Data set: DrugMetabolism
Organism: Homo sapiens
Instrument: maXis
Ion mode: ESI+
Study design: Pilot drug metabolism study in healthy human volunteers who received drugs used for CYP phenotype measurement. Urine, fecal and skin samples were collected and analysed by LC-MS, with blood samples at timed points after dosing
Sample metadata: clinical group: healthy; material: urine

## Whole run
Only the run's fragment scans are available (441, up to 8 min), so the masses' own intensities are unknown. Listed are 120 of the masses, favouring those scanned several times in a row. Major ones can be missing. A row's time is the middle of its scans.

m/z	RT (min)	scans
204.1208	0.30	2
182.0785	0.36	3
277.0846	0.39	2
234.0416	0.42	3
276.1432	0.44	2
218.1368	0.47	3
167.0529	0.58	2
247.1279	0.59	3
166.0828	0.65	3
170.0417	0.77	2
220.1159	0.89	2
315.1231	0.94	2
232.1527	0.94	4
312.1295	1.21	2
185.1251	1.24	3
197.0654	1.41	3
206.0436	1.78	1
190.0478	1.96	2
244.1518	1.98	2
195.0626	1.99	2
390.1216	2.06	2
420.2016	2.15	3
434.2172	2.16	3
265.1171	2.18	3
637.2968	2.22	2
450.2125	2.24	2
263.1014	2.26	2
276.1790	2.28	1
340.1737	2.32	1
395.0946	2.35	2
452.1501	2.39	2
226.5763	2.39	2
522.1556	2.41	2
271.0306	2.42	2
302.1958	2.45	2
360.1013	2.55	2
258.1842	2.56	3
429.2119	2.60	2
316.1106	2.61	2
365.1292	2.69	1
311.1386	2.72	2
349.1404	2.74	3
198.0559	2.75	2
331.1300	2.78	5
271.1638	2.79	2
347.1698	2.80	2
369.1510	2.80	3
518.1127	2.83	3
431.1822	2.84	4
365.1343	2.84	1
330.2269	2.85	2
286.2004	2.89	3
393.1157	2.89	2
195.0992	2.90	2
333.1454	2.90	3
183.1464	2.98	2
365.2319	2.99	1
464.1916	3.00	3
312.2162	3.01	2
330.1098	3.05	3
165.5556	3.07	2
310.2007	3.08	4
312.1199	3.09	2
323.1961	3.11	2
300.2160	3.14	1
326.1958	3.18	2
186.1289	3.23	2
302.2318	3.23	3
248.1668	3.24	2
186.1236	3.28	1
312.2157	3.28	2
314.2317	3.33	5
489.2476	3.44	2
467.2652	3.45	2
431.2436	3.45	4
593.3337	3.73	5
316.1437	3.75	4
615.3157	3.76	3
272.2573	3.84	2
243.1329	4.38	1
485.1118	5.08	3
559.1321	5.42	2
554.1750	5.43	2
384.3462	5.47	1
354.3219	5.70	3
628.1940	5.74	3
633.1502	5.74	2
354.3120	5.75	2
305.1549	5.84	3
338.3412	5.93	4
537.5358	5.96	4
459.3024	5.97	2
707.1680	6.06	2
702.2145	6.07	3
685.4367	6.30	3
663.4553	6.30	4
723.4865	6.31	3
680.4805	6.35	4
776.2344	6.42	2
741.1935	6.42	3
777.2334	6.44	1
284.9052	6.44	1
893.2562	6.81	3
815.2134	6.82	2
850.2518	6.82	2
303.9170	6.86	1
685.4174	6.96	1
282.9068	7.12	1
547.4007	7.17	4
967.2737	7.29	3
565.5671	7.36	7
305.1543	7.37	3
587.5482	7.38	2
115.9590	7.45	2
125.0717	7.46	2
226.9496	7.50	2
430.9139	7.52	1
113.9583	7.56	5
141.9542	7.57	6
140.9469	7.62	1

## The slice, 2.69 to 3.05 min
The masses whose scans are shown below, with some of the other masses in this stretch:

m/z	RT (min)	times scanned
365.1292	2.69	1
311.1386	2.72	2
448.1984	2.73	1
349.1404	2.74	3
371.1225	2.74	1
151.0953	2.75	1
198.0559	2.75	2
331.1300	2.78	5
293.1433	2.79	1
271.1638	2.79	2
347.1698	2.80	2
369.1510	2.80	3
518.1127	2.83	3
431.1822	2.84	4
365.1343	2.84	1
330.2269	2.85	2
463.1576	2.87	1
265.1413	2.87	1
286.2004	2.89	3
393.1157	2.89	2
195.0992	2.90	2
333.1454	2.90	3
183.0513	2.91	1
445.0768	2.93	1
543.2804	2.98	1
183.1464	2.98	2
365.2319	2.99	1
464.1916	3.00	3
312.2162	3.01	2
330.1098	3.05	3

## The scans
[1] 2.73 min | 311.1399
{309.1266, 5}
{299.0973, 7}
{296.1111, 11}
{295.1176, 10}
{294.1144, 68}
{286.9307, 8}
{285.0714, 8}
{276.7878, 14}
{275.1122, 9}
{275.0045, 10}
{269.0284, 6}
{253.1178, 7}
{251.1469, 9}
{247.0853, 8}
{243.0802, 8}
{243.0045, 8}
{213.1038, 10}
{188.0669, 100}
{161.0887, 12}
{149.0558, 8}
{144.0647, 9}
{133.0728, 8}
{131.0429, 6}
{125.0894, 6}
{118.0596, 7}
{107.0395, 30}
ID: Tentative composition C18H19N2O3+. Much of the strong signal is not assigned to this ion.

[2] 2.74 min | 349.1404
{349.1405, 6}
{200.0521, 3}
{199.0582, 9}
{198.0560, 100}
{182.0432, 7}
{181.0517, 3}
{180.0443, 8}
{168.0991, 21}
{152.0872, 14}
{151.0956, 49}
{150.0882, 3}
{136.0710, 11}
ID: Tentative composition C20H22NaO4+. This ion alone may not settle the call. Much of the strong signal is not assigned to this ion.

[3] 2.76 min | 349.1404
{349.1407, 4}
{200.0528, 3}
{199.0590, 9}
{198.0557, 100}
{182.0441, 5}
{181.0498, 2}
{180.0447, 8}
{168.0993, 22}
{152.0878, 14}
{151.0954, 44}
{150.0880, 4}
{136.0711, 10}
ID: Tentative composition C20H22NaO4+. This ion alone may not settle the call. Much of the strong signal is not assigned to this ion.

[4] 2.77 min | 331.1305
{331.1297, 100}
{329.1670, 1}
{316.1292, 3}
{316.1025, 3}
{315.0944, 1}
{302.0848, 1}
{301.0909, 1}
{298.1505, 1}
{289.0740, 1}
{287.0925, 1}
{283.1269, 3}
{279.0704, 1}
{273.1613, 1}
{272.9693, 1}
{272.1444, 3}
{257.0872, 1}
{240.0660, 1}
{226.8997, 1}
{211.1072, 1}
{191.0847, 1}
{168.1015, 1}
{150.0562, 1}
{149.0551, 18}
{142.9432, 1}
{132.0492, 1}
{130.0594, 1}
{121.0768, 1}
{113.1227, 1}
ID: Losses from the precursor: CH4S to 283.1269. Tentative formulas, best first: C17H19N2O5+, score 0.10.

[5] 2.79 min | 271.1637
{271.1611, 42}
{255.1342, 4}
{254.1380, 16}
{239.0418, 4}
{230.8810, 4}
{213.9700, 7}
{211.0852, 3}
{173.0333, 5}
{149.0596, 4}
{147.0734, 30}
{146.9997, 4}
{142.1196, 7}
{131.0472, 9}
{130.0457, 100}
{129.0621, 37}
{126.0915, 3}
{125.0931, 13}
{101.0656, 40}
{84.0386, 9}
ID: Tentative composition C13H23N2O4+. This scan alone may not settle the call. Much of the strong signal is not assigned to this ion.

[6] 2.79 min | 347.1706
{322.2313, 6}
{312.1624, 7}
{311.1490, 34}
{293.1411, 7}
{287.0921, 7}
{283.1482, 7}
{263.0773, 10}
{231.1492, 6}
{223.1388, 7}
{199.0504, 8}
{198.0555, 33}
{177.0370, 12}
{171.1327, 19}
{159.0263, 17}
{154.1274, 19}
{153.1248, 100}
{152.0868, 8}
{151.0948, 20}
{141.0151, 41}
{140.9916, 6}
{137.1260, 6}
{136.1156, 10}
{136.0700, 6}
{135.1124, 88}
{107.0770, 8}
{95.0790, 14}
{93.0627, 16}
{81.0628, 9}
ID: Tentative composition C16H27O8+. This scan alone may not settle the call. Much of the strong signal is not assigned to this ion.

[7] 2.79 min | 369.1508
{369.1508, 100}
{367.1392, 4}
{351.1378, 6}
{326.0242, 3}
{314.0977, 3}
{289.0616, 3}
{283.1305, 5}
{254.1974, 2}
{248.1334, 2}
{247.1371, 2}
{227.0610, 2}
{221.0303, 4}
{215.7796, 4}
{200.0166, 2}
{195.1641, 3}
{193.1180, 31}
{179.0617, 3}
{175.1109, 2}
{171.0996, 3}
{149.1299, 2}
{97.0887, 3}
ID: Composition C16H26NaO8+; not identified further. This scan alone may not settle the call. Confidence 0.93.
Peak assignments: 369.1508 C16H26NaO8+ precursor | 351.1378 C16H24NaO7+ (H2O lost) | 221.0303 C7H9O8+ | 193.1180 C10H18NaO2+ | 175.1109 C12H15O+

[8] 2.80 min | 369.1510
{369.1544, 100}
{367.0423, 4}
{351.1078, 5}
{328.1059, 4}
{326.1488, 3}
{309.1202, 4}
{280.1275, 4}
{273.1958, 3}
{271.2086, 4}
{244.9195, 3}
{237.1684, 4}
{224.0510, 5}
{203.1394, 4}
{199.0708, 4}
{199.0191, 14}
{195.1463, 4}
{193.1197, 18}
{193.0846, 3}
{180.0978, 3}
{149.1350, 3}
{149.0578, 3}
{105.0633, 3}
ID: Composition C16H26NaO8+; not identified further. This scan alone may not settle the call. Confidence 0.93.
Peak assignments: 369.1544 C16H26NaO8+ precursor | 203.1394 C12H20NaO+ | 199.0191 C6H8NaO6+ | 193.1197 C10H18NaO2+

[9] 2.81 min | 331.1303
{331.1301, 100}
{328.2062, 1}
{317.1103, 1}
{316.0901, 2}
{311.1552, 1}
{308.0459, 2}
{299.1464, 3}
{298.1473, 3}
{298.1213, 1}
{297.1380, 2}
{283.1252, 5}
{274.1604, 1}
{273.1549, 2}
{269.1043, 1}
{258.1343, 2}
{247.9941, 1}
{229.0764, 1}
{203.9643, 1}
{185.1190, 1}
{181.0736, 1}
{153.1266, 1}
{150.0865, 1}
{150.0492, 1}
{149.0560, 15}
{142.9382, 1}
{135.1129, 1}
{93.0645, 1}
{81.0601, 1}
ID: Losses from the precursor: CH4S to 283.1252. Tentative formulas, best first: C17H19N2O5+, score 0.13.

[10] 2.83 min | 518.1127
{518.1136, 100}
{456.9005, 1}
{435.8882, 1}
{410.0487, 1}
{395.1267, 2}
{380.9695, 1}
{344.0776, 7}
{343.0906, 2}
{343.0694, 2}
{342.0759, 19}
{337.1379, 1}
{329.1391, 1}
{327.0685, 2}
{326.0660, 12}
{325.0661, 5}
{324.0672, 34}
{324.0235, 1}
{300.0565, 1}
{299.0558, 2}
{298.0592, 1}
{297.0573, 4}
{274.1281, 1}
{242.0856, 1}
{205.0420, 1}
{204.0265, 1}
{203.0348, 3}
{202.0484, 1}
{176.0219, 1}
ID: [M+H]+ of C24H21ClFN3O7; a weak lead is 1-hydroxymidazolam beta-glucuronide, O=C(O)C1OC(OCc2ncc3n2-c2ccc(Cl)cc2C(c2ccccc2F)=NC3)C(O)C(O)C1O or something close to it. Confidence 0.64. Likely class: Benzodiazepines.

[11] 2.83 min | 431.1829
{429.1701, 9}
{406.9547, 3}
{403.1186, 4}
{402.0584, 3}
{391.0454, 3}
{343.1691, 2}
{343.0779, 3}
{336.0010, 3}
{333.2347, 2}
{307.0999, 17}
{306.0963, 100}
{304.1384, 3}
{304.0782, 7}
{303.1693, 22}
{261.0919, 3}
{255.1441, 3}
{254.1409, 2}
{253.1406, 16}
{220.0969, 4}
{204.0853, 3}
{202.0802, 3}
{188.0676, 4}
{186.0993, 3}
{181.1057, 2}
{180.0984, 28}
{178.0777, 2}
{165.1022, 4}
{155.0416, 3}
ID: Tentative composition C22H27N2O7+. Confidence 0.52.
Peak assignments: 306.0963 C15H16NO6+ | 304.0782 C15H14NO6+ | 303.1693 C17H23N2O3+

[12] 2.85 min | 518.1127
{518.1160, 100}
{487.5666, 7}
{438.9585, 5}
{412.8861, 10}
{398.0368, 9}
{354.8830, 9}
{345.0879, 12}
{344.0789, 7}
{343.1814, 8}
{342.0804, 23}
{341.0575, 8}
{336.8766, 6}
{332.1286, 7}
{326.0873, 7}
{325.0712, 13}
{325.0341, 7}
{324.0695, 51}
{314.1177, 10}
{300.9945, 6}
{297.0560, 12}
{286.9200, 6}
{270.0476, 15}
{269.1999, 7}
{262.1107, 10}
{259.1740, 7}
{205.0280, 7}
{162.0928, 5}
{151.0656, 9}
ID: Tentative composition C24H22ClFN3O7+. Confidence 0.57.
Ranked candidates for C24H21ClFN3O7 [M+H]+: 1-hydroxymidazolam beta-glucuronide, O=C(O)C1OC(OCc2ncc3n2-c2ccc(Cl)cc2C(c2ccccc2F)=NC3)C(O)C(O)C1O: 34% | 4-hydroxymidazolam beta-glucuronide, Cc1ncc2n1-c1ccc(Cl)cc1C(c1ccccc1F)=NC2OC1OC(C(=O)O)C(O)C(O)C1O: 11% | O=C(O)C1OC(OCc2cnc3n2-c2ccc(Cl)cc2C(c2ccccc2F)=NC3)C(O)C(O)C1O: 9% | other: 46%
Peak assignments: 518.1160 C24H22ClFN3O7+ precursor | 342.0804 C18H14ClFN3O+ | 324.0695 C18H12ClFN3+ | 162.0928 C7H13FNO2+ | 151.0656 C8H8FN2+

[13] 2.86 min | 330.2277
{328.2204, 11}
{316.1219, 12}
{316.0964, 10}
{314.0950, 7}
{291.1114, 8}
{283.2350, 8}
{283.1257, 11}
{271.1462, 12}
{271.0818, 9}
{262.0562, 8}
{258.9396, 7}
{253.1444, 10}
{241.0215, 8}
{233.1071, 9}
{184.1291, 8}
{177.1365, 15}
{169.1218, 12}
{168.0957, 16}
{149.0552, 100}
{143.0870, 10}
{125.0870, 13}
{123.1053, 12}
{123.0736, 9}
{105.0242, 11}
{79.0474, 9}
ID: Composition C17H32NO5+; not identified further. This scan alone may not settle the call. Much of the strong signal is not assigned to this ion.

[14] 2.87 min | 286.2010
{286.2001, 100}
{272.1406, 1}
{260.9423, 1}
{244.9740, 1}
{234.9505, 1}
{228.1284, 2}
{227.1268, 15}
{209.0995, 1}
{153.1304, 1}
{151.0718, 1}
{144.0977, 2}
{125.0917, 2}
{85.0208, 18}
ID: Composition C15H28NO4+; not identified further.

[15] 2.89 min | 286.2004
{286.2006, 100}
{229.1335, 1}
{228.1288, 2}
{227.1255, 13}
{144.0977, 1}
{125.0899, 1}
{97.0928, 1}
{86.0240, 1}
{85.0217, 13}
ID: Composition C15H28NO4+; not identified further.

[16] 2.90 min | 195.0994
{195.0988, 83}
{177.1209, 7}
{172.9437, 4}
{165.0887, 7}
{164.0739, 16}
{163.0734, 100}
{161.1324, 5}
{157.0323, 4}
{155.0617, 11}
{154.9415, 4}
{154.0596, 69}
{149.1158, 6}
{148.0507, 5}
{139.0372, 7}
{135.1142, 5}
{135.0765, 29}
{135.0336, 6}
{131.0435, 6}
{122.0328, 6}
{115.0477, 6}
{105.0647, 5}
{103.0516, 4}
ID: Composition C11H15O3+; not identified further. This scan alone may not settle the call.

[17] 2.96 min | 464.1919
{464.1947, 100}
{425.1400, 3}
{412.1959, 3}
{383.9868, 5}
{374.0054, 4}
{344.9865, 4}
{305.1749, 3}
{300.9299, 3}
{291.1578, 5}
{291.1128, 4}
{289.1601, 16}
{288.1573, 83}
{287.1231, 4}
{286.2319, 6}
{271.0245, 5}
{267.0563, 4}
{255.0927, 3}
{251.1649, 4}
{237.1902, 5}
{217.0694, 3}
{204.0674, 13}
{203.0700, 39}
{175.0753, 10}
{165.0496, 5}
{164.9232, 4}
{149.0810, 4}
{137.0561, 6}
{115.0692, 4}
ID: Ion C23H30NO9+, likely [M+H]+ of C23H29NO9; structure open. Confidence 0.89. Likely class: Organooxygen compounds.
Ranked candidates for C23H29NO9 [M+H]+: COc1cc(C=CC=CC(=O)N2CCCCC2)ccc1OC1OC(C(=O)O)C(O)C(O)C1O (in silico): 20% | other: 80%
Peak assignments: 464.1947 C23H30NO9+ precursor | 291.1578 C17H23O4+ | 288.1573 C17H22NO3+ | 251.1649 C15H23O3+ | 203.0700 C12H11O3+ | 175.0753 C11H11O2+ | 149.0810 C6H13O4+

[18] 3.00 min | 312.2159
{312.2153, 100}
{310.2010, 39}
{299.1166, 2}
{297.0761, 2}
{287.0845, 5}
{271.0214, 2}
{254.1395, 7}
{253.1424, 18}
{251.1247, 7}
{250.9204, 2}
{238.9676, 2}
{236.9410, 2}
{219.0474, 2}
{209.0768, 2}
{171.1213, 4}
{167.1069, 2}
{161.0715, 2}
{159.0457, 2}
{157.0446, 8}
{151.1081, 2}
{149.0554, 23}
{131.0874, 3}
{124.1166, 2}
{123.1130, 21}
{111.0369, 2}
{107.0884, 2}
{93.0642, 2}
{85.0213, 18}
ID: Tentative composition C17H30NO4+.

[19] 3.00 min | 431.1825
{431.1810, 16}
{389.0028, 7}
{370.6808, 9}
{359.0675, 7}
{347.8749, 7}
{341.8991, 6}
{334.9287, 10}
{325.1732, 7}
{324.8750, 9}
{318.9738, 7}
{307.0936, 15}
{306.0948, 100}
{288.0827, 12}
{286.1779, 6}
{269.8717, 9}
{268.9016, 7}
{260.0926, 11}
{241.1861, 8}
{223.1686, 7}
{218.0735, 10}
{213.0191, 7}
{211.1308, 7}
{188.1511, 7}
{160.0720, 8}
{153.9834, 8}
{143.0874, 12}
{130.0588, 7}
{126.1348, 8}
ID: Tentative formulas, best first: C22H27N2O7+, score 0.13.

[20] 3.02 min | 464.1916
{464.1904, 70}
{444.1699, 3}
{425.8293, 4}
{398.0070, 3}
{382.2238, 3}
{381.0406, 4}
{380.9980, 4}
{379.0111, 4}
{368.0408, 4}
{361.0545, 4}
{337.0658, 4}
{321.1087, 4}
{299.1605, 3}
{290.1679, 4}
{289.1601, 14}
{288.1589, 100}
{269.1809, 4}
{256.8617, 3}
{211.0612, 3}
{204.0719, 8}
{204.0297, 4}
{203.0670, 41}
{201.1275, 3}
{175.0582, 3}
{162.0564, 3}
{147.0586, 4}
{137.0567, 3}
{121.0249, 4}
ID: Ion C23H30NO9+, likely [M+H]+ of C23H29NO9; structure open. Confidence 0.91. Likely class: Organooxygen compounds. This scan alone may not settle the call.
Ranked candidates for C23H29NO9 [M+H]+: COc1cc(C=CC=CC(=O)N2CCCCC2)ccc1OC1OC(C(=O)O)C(O)C(O)C1O (in silico): 19% | COc1ccc(C=CC=CC(=O)N2CCCCC2)cc1OC1OC(C(=O)O)C(O)C(O)C1O (in silico): 3% | other: 78%
Peak assignments: 464.1904 C23H30NO9+ precursor | 321.1087 C20H17O4+ | 288.1589 C17H22NO3+

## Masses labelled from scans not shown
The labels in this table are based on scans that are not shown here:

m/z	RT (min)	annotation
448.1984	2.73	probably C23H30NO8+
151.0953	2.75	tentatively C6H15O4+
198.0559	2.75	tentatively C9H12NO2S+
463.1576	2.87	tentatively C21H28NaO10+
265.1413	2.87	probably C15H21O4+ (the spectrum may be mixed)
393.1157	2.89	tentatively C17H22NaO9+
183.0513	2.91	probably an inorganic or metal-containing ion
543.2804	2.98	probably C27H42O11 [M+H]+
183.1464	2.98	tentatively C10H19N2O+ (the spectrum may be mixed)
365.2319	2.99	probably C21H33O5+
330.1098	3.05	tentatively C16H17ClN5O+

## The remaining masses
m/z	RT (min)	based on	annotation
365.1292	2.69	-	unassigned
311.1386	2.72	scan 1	tentatively C18H19N2O3+ (the spectrum may be mixed)
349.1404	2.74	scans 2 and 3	tentatively C20H22NaO4+ (the spectrum may be mixed)
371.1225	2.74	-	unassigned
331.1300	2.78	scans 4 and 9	unassigned
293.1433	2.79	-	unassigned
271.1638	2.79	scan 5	tentatively C13H23N2O4+ (the spectrum may be mixed)
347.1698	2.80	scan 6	tentatively C16H27O8+ (the spectrum may be mixed)
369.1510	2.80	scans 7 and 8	probably C16H26NaO8+
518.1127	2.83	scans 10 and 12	tentatively 1-hydroxymidazolam beta-glucuronide or an isomer, C24H21ClFN3O7 [M+H]+
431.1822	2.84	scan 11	tentatively C22H27N2O7+
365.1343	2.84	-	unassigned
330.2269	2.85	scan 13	probably C17H32NO5+ (the spectrum may be mixed)
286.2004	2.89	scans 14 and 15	probably C15H28NO4+
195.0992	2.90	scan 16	probably C11H15O3+
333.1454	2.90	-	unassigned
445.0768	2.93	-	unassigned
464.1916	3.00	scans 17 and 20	probably C23H29NO9 [M+H]+
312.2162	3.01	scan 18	tentatively C17H30NO4+